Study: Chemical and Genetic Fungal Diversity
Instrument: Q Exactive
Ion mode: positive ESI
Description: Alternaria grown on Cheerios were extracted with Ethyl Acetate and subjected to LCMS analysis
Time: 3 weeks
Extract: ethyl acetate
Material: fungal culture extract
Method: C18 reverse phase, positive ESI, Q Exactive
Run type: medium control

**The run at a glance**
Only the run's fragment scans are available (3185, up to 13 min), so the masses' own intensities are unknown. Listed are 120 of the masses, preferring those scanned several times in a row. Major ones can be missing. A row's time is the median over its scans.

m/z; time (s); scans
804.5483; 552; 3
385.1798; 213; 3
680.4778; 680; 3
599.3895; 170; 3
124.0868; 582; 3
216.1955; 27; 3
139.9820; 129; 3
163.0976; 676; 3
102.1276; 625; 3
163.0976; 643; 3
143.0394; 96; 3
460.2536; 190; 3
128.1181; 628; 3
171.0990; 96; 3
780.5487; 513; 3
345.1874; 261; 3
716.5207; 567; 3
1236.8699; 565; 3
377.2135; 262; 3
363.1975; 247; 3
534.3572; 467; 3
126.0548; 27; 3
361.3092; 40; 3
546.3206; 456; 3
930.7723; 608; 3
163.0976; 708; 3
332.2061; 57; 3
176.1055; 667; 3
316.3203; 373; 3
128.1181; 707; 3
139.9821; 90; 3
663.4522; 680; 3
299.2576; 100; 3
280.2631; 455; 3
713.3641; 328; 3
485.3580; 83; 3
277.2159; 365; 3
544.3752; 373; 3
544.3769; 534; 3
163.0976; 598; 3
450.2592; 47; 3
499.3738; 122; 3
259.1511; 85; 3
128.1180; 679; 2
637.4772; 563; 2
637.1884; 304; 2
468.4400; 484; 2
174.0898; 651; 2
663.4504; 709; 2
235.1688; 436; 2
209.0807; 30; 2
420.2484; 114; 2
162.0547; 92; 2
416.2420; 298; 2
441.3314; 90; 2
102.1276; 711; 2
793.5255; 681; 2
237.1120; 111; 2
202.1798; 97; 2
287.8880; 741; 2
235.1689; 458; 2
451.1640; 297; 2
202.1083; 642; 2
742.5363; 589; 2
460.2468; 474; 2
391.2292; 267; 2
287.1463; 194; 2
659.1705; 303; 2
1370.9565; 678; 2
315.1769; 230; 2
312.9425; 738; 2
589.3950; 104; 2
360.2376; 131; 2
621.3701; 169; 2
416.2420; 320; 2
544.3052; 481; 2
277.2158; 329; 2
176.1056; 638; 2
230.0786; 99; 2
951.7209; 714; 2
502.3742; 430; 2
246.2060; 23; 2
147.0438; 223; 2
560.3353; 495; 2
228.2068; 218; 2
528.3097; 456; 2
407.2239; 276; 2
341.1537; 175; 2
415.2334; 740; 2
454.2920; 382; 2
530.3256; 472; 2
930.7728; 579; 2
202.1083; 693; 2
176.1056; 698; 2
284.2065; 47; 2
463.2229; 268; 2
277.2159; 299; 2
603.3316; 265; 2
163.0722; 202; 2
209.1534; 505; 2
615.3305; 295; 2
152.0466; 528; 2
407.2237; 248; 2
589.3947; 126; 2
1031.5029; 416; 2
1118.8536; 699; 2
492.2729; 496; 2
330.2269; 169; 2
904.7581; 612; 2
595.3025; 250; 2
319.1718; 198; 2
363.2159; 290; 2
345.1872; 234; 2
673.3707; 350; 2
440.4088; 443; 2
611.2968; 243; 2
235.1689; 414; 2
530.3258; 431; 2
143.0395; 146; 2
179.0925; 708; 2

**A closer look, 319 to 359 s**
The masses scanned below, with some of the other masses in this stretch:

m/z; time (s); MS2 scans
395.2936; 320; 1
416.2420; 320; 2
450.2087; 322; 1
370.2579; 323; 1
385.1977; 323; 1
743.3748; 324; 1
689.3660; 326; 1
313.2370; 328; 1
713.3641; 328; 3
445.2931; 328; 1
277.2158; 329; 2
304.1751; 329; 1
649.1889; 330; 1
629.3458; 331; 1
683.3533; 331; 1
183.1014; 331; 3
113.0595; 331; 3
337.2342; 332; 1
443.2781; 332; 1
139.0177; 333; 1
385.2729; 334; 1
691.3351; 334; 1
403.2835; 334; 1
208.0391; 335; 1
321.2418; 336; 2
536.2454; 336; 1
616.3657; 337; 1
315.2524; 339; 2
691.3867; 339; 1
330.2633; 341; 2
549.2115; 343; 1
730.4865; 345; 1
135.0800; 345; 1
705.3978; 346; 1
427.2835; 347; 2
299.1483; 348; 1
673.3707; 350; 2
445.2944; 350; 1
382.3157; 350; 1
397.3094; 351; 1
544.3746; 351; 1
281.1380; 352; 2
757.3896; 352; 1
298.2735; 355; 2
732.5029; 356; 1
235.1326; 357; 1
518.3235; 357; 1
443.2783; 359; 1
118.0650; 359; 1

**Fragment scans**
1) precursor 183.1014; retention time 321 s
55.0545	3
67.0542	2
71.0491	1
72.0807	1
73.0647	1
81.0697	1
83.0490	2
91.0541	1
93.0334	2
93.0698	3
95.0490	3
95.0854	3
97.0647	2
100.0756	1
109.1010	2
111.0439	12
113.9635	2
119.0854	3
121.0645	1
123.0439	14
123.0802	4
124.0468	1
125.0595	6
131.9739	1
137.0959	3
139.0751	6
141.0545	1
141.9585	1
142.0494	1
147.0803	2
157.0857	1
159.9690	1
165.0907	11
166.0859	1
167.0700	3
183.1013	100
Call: The ion is C10H15O3+.
Peaks:
- 183.1013: precursor
- 167.0700: C9H11O3+
- 165.0907: C10H13O2+
- 157.0857: C8H13O3+
- 147.0803: C10H11O+
- 141.0545: C7H9O3+
- 139.0751: C8H11O2+
- 137.0959: C9H13O+
- 125.0595: C7H9O2+
- 123.0802: C8H11O+
- 123.0439: C7H7O2+
- 121.0645: C8H9O+
- 119.0854: C9H11+
- 111.0439: C6H7O2+
- 109.1010: C8H13+
- 97.0647: C6H9O+
- 95.0854: C7H11+
- 95.0490: C6H7O+
- 93.0698: C7H9+
- 93.0334: C6H5O+
- 91.0541: C7H7+
- 83.0490: C5H7O+
- 81.0697: C6H9+
- 73.0647: C4H9O+
- 71.0491: C4H7O+
- 67.0542: C5H7+
- 55.0545: C4H7+

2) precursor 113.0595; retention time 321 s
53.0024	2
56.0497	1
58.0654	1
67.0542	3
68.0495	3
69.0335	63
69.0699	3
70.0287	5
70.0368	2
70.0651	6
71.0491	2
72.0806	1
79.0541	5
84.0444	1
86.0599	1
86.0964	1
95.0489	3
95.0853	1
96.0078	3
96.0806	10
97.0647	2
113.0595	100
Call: Tentatively (Hydroxyethyl)methacrylate, C=C(C)C(=O)OCCO (C6H10O3, [M+H-H2O]+).
Peaks:
- 113.0595: precursor
- 95.0489: C6H7O+
- 69.0699: C5H9+
- 69.0335: C4H5O+
- 67.0542: C5H7+
Candidates for C6H10O3 [M+H-H2O]+, with the chance of each:
- 0.67 (Hydroxyethyl)methacrylate, C=C(C)C(=O)OCCO
- 0.33 something else

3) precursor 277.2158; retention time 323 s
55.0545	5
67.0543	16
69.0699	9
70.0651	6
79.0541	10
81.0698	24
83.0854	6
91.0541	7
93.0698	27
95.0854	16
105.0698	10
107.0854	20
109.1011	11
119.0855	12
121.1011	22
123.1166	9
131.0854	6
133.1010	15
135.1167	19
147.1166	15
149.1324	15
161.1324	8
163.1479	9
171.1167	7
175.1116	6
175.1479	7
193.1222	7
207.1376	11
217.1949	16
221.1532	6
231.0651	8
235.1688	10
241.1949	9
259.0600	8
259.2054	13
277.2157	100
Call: Level 4: C18H29O2+.
Peaks:
- 277.2157: precursor
- 259.2054: C18H27O+
- 241.1949: C18H25+
- 235.1688: C15H23O2+
- 221.1532: C14H21O2+
- 217.1949: C16H25+
- 207.1376: C13H19O2+
- 193.1222: C12H17O2+
- 175.1479: C13H19+
- 175.1116: C12H15O+
- 163.1479: C12H19+
- 161.1324: C12H17+
- 149.1324: C11H17+
- 147.1166: C11H15+
- 135.1167: C10H15+
- 133.1010: C10H13+
- 131.0854: C10H11+
- 123.1166: C9H15+
- 121.1011: C9H13+
- 119.0855: C9H11+
- 109.1011: C8H13+
- 107.0854: C8H11+
- 105.0698: C8H9+
- 95.0854: C7H11+
- 93.0698: C7H9+
- 91.0541: C7H7+
- 83.0854: C6H11+
- 81.0698: C6H9+
- 79.0541: C6H7+
- 69.0699: C5H9+
- 67.0543: C5H7+
- 55.0545: C4H7+

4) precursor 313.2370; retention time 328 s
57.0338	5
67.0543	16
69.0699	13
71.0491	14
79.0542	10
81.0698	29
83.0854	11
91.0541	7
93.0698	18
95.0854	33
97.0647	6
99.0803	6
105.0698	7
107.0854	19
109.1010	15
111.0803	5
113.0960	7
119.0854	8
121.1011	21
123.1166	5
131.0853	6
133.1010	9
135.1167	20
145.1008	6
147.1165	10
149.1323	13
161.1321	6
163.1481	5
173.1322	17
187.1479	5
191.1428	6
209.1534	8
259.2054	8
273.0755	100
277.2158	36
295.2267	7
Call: The ion is C18H33O4+.
Peaks:
- 295.2267: C18H31O3+
- 277.2158: C18H29O2+
- 259.2054: C18H27O+
- 209.1534: C13H21O2+
- 163.1481: C12H19+
- 161.1321: C12H17+
- 149.1323: C11H17+
- 147.1165: C11H15+
- 145.1008: C11H13+
- 135.1167: C10H15+
- 133.1010: C10H13+
- 131.0853: C10H11+
- 123.1166: C9H15+
- 121.1011: C9H13+
- 119.0854: C9H11+
- 113.0960: C7H13O+
- 111.0803: C7H11O+
- 109.1010: C8H13+
- 107.0854: C8H11+
- 105.0698: C8H9+
- 99.0803: C6H11O+
- 97.0647: C6H9O+
- 95.0854: C7H11+
- 93.0698: C7H9+
- 91.0541: C7H7+
- 83.0854: C6H11+
- 81.0698: C6H9+
- 79.0542: C6H7+
- 71.0491: C4H7O+
- 69.0699: C5H9+
- 67.0543: C5H7+
- 57.0338: C3H5O+

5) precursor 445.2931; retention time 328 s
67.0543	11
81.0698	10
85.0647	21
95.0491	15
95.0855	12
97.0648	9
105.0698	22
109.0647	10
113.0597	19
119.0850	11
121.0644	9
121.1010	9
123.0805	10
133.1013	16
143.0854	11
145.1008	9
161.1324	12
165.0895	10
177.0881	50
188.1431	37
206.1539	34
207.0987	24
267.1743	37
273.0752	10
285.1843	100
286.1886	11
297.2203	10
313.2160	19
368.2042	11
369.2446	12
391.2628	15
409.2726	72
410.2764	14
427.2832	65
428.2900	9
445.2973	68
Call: Mass differences fit H2O to 427.2832, 2 H2O to 409.2726. By mass alone: 161.1324 C12H17+, 145.1008 C11H13+, 143.0854 C11H11+, 133.1013 C10H13+, 123.0805 C8H11O+, 121.1010 C9H13+, 121.0644 C8H9O+, 119.0850 C9H11+, 113.0597 C6H9O2+, 109.0647 C7H9O+, 105.0698 C8H9+, 97.0648 C6H9O+, 95.0855 C7H11+, 95.0491 C6H7O+, 85.0647 C5H9O+, 81.0698 C6H9+, 67.0543 C5H7+. Formula: undetermined. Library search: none.

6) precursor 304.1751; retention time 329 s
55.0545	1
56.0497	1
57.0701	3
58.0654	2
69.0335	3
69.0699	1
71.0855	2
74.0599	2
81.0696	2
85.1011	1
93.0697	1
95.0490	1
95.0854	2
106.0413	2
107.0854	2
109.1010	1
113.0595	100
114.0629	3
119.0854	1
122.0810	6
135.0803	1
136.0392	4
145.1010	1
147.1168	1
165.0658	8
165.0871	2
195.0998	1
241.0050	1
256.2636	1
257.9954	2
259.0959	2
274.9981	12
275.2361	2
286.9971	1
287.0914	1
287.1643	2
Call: Tentatively C=C(C)C(=O)OCCOCCOCCOC(=O)C(=C)C or a related isomer (C14H22O6, [M+NH4]+).
Peaks:
- 113.0595: C6H9O2+
Candidates for C14H22O6 [M+NH4]+, with the chance of each:
- 0.44 C=C(C)C(=O)OCCOCCOCCOC(=O)C(=C)C
- 0.56 something else

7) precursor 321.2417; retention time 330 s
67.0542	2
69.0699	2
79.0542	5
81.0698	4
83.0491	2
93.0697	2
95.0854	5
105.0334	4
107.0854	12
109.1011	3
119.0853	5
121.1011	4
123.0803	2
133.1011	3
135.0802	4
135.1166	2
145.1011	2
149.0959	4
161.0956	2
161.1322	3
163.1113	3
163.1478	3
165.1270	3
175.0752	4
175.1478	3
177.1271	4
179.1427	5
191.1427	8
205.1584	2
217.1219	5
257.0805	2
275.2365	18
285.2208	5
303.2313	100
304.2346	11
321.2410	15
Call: Tentatively 12,15-Epoxy-13,14-dimethyloctadeca-12,14,16-trienoic acid, CC=Cc1oc(CCCCCCCCCCC(=O)O)c(C)c1C or a related isomer (C20H32O3, [M+H]+).
Peaks:
- 321.2410: precursor
- 303.2313: C20H31O2+
- 285.2208: C20H29O+
- 275.2365: C19H31O+
- 191.1427: C13H19O+
- 179.1427: C12H19O+
- 135.0802: C9H11O+
- 119.0853: C9H11+
- 107.0854: C8H11+
- 95.0854: C7H11+
- 79.0542: C6H7+

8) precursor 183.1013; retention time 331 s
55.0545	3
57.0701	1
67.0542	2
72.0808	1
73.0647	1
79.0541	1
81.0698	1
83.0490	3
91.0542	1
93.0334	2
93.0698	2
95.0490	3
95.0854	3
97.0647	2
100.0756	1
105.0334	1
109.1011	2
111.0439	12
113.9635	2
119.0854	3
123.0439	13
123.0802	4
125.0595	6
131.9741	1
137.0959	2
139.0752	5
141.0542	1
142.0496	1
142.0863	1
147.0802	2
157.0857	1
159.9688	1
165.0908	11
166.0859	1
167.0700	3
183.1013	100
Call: The ion is C10H15O3+.
Peaks:
- 183.1013: precursor
- 167.0700: C9H11O3+
- 165.0908: C10H13O2+
- 157.0857: C8H13O3+
- 147.0802: C10H11O+
- 141.0542: C7H9O3+
- 139.0752: C8H11O2+
- 137.0959: C9H13O+
- 125.0595: C7H9O2+
- 123.0802: C8H11O+
- 123.0439: C7H7O2+
- 119.0854: C9H11+
- 111.0439: C6H7O2+
- 109.1011: C8H13+
- 105.0334: C7H5O+
- 97.0647: C6H9O+
- 95.0854: C7H11+
- 95.0490: C6H7O+
- 93.0698: C7H9+
- 93.0334: C6H5O+
- 91.0542: C7H7+
- 83.0490: C5H7O+
- 81.0698: C6H9+
- 79.0541: C6H7+
- 73.0647: C4H9O+
- 67.0542: C5H7+
- 57.0701: C4H9+
- 55.0545: C4H7+

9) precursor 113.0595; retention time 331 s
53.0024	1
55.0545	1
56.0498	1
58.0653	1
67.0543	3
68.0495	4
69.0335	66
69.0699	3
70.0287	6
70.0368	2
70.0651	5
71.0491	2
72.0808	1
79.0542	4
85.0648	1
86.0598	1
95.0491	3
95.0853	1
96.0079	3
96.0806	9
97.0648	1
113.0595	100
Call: The ion is C6H9O2+. May be an in-source fragment.
Peaks:
- 113.0595: precursor
- 69.0699: C5H9+
- 69.0335: C4H5O+
- 67.0543: C5H7+

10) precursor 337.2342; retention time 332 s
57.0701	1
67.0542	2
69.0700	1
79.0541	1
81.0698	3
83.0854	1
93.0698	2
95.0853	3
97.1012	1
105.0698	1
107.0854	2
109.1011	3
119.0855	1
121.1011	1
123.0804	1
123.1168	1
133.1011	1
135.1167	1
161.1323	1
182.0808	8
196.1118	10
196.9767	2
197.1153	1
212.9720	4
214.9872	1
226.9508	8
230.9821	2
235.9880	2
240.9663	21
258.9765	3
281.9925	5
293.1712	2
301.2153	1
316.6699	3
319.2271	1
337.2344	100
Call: Ion formula probably C18H34NaO4+. This scan alone may not settle the call.

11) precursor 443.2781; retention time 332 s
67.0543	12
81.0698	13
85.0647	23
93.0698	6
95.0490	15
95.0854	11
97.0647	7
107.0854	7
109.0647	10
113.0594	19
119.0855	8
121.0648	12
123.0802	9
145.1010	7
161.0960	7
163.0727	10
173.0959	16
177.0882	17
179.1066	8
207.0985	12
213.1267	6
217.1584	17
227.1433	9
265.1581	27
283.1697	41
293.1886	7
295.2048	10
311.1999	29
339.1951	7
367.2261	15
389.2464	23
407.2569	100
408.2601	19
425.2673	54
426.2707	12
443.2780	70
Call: The ion is C27H39O5+.
Peaks:
- 443.2780: precursor
- 425.2673: C27H37O4+
- 407.2569: C27H35O3+
- 389.2464: C27H33O2+
- 367.2261: C24H31O3+
- 339.1951: C22H27O3+
- 311.1999: C21H27O2+
- 295.2048: C21H27O+
- 283.1697: C19H23O2+
- 265.1581: C19H21O+
- 227.1433: C16H19O+
- 217.1584: C15H21O+
- 213.1267: C15H17O+
- 179.1066: C11H15O2+
- 173.0959: C12H13O+
- 161.0960: C11H13O+
- 145.1010: C11H13+
- 123.0802: C8H11O+
- 121.0648: C8H9O+
- 119.0855: C9H11+
- 113.0594: C6H9O2+
- 109.0647: C7H9O+
- 107.0854: C8H11+
- 97.0647: C6H9O+
- 95.0854: C7H11+
- 95.0490: C6H7O+
- 93.0698: C7H9+
- 85.0647: C5H9O+
- 81.0698: C6H9+
- 67.0543: C5H7+

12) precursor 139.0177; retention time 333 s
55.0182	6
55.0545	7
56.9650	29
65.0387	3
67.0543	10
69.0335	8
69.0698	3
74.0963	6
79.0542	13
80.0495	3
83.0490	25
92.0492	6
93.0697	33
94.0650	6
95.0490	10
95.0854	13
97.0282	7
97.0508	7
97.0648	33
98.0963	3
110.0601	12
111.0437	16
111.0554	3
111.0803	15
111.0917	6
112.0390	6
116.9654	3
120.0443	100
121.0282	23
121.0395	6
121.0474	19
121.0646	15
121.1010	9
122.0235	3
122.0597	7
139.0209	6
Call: Reads as calcium adduct ion (CaC4H7N2O+). This scan alone may not settle the call.

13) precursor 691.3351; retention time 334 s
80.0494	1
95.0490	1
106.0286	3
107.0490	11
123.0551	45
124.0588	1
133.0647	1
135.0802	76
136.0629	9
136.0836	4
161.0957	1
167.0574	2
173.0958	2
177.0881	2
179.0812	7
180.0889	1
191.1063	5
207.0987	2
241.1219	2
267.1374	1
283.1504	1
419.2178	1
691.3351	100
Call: By mass alone: 135.0802 C9H11O+, 123.0551 C6H7N2O+, 107.0490 C7H7O+. Formula: undetermined. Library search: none.

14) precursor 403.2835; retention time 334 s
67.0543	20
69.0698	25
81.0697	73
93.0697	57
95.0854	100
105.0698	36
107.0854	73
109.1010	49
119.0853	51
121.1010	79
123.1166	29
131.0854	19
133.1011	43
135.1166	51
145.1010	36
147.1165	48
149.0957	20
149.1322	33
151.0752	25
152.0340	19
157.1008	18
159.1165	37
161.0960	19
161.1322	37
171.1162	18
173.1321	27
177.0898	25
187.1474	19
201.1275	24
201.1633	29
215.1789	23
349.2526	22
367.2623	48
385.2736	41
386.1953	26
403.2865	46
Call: Tentatively terpestacin, CC1=CCC2(C)C(=O)C(O)=C(C(C)CO)C2CC=C(C)C(O)CCC(C)=CCC1 (C25H38O4, [M+H]+).
Peaks:
- 403.2865: precursor
- 385.2736: C25H37O3+
- 367.2623: C25H35O2+
- 349.2526: C25H33O+
- 215.1789: C16H23+
- 201.1633: C15H21+
- 201.1275: C14H17O+
- 187.1474: C14H19+
- 177.0898: C11H13O2+
- 173.1321: C13H17+
- 171.1162: C13H15+
- 161.1322: C12H17+
- 161.0960: C11H13O+
- 159.1165: C12H15+
- 157.1008: C12H13+
- 151.0752: C9H11O2+
- 149.1322: C11H17+
- 149.0957: C10H13O+
- 147.1165: C11H15+
- 145.1010: C11H13+
- 135.1166: C10H15+
- 133.1011: C10H13+
- 131.0854: C10H11+
- 123.1166: C9H15+
- 121.1010: C9H13+
- 119.0853: C9H11+
- 109.1010: C8H13+
- 107.0854: C8H11+
- 105.0698: C8H9+
- 95.0854: C7H11+
- 93.0697: C7H9+
- 81.0697: C6H9+
- 69.0698: C5H9+
- 67.0543: C5H7+
Candidates for C25H38O4 [M+H]+, with the chance of each:
- 0.51 terpestacin, CC1=CCC2(C)C(=O)C(O)=C(C(C)CO)C2CC=C(C)C(O)CCC(C)=CCC1
- 0.49 something else

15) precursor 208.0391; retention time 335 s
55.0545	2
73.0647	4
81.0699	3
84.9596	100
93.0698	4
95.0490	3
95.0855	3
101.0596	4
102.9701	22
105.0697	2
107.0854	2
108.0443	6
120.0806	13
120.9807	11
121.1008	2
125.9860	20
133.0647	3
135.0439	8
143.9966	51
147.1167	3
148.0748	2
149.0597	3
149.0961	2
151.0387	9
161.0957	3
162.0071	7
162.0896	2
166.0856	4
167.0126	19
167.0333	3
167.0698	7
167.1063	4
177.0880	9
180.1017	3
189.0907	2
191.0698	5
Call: Reads as calcium adduct ion (CaC7H10N3O2+).

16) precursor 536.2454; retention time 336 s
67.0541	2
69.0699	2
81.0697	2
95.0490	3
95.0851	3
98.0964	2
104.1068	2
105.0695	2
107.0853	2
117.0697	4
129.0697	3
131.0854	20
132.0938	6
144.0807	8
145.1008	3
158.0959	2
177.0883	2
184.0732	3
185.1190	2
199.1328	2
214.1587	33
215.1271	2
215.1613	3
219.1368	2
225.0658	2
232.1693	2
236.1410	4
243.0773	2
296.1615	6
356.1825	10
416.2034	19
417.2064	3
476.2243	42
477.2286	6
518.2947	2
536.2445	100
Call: Mass differences fit C2H4O2 to 476.2243, C6H12O6 to 356.1825. Tentative formulas, best first: C20H43NO13P+ 0.66. Under C20H43NO13P+: assigned ions: 476.2243 C18H39NO11P+, 416.2034 C16H35NO9P+, 356.1825 C14H31NO7P+, 296.1615 C12H27NO5P+, 243.0773 C11H16O4P+, 236.1410 C10H23NO3P+, 232.1693 C15H22NO+, 219.1368 C14H19O2+, 215.1271 C11H19O4+, 214.1587 C15H20N+, 199.1328 C11H19O3+, 184.0732 C5H15NO4P+, 158.0959 C11H12N+, 145.1008 C11H13+, 144.0807 C10H10N+, 131.0854 C10H11+, 129.0697 C10H9+, 117.0697 C9H9+, 107.0853 C8H11+, 105.0695 C8H9+, 104.1068 C5H14NO+, 98.0964 C6H12N+, 95.0851 C7H11+, 95.0490 C6H7O+, 81.0697 C6H9+, 69.0699 C5H9+, 67.0541 C5H7+. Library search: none.

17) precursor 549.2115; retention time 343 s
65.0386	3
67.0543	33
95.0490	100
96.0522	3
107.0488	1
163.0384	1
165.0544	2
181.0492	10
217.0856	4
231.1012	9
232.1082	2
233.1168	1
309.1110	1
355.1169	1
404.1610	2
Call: Ion formula probably C31H33O9+. Another ion of the same compound would help confirm this.
Peaks:
- 231.1012: C14H15O3+
- 217.0856: C13H13O3+
- 181.0492: C9H9O4+
- 95.0490: C6H7O+
- 67.0543: C5H7+

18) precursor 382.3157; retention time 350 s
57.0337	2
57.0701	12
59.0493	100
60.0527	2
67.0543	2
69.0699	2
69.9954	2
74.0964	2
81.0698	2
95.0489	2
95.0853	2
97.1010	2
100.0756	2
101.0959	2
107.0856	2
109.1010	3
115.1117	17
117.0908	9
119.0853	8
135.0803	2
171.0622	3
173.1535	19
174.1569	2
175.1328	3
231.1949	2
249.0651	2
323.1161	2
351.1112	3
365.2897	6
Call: Likely formula C19H40O6 ([M+NH4]+, ion C19H44NO6+). Class: Organooxygen compounds.
Peaks:
- 365.2897: C19H41O6+
- 173.1535: C10H21O2+
- 119.0853: C9H11+
- 117.0908: C6H13O2+
- 115.1117: C7H15O+
- 59.0493: C3H7O+
- 57.0701: C4H9+
Candidates for C19H40O6 [M+NH4]+, with the chance of each:
- 0.21 5,8,11,14-tetramethyl-4,7,10,13,16-pentaoxaicosan-2-ol, CCCCOCC(C)OCC(C)OCC(C)OCC(C)OCC(C)O
- 0.10 CCCCOC(C)COC(C)COC(C)COC(C)COC(C)CO
- 0.06 CC(C)COC(C)COC(C)COC(C)COC(C)COC(C)CO
- 0.63 something else

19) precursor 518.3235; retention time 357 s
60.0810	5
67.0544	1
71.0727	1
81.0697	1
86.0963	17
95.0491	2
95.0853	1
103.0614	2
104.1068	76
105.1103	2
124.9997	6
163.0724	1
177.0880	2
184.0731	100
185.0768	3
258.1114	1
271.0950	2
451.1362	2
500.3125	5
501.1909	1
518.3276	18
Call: Fragments are those of a lysophosphatidylcholine. Mass fits LPC 18:3, C26H48NO7P, as [M+H]+.
Peaks:
- 518.3276: precursor
- 500.3125: C26H47NO6P+
- 184.0731: C5H15NO4P+
- 124.9997: C2H6O4P+
- 104.1068: C5H14NO+
- 86.0963: C5H12N+
- 60.0810: C3H10N+

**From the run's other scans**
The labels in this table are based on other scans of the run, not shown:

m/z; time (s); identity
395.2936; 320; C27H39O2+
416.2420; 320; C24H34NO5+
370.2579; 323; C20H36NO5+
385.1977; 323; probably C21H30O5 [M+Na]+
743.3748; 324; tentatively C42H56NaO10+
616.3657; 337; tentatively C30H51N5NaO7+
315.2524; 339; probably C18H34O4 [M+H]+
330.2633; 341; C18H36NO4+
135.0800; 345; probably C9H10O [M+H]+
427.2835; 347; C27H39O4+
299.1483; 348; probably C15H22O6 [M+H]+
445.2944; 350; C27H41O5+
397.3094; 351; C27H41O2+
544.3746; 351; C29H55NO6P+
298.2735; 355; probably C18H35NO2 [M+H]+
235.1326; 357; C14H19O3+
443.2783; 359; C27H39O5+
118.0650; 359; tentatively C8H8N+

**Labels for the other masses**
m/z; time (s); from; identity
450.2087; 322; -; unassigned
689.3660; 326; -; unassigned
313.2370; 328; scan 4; C18H33O4+
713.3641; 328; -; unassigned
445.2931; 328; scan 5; unassigned
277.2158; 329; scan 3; C18H29O2+
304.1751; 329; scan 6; tentatively C=C(C)C(=O)OCCOCCOCCOC(=O)C(=C)C or an isomer, C14H22O6 [M+NH4]+, usually a lab contaminant
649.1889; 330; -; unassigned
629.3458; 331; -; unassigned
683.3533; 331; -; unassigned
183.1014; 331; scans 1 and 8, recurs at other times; C10H15O3+ (perhaps background, or a peak's tail)
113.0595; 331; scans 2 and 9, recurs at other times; tentatively (Hydroxyethyl)methacrylate, C6H10O3 [M+H-H2O]+, usually a lab contaminant (perhaps background, or a peak's tail)
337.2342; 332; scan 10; tentatively C18H34NaO4+
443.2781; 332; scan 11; C27H39O5+
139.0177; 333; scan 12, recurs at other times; probably a calcium adduct ion (perhaps background, or a peak's tail)
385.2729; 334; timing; probably [M+H-H2O]+ of the molecule that gives 403.2835 (tentatively terpestacin)
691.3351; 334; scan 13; unassigned
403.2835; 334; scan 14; tentatively terpestacin, C25H38O4 [M+H]+
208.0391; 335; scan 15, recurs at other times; probably a calcium adduct ion (perhaps background, or a peak's tail)
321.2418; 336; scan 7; tentatively 12,15-Epoxy-13,14-dimethyloctadeca-12,14,16-trienoic acid or an isomer, C20H32O3 [M+H]+
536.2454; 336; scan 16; unassigned
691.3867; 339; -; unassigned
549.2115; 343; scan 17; tentatively C31H33O9+
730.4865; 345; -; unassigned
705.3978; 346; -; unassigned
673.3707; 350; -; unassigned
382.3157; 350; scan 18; probably C19H40O6 [M+NH4]+
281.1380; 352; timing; probably [M+H-H2O]+ of the molecule that gives 299.1483 (C15H22O6)
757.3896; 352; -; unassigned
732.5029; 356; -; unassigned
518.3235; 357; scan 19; LPC 18:3, C26H48NO7P [M+H]+

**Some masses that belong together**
- At 334 s, 2 masses probably come from one molecule, tentatively terpestacin (C25H38O4): 403.2835 [M+H]+ and 385.2729 [M+H-H2O]+.
- At 348 s, 2 masses probably come from one molecule, C15H22O6: 299.1483 [M+H]+ and 281.1380 [M+H-H2O]+.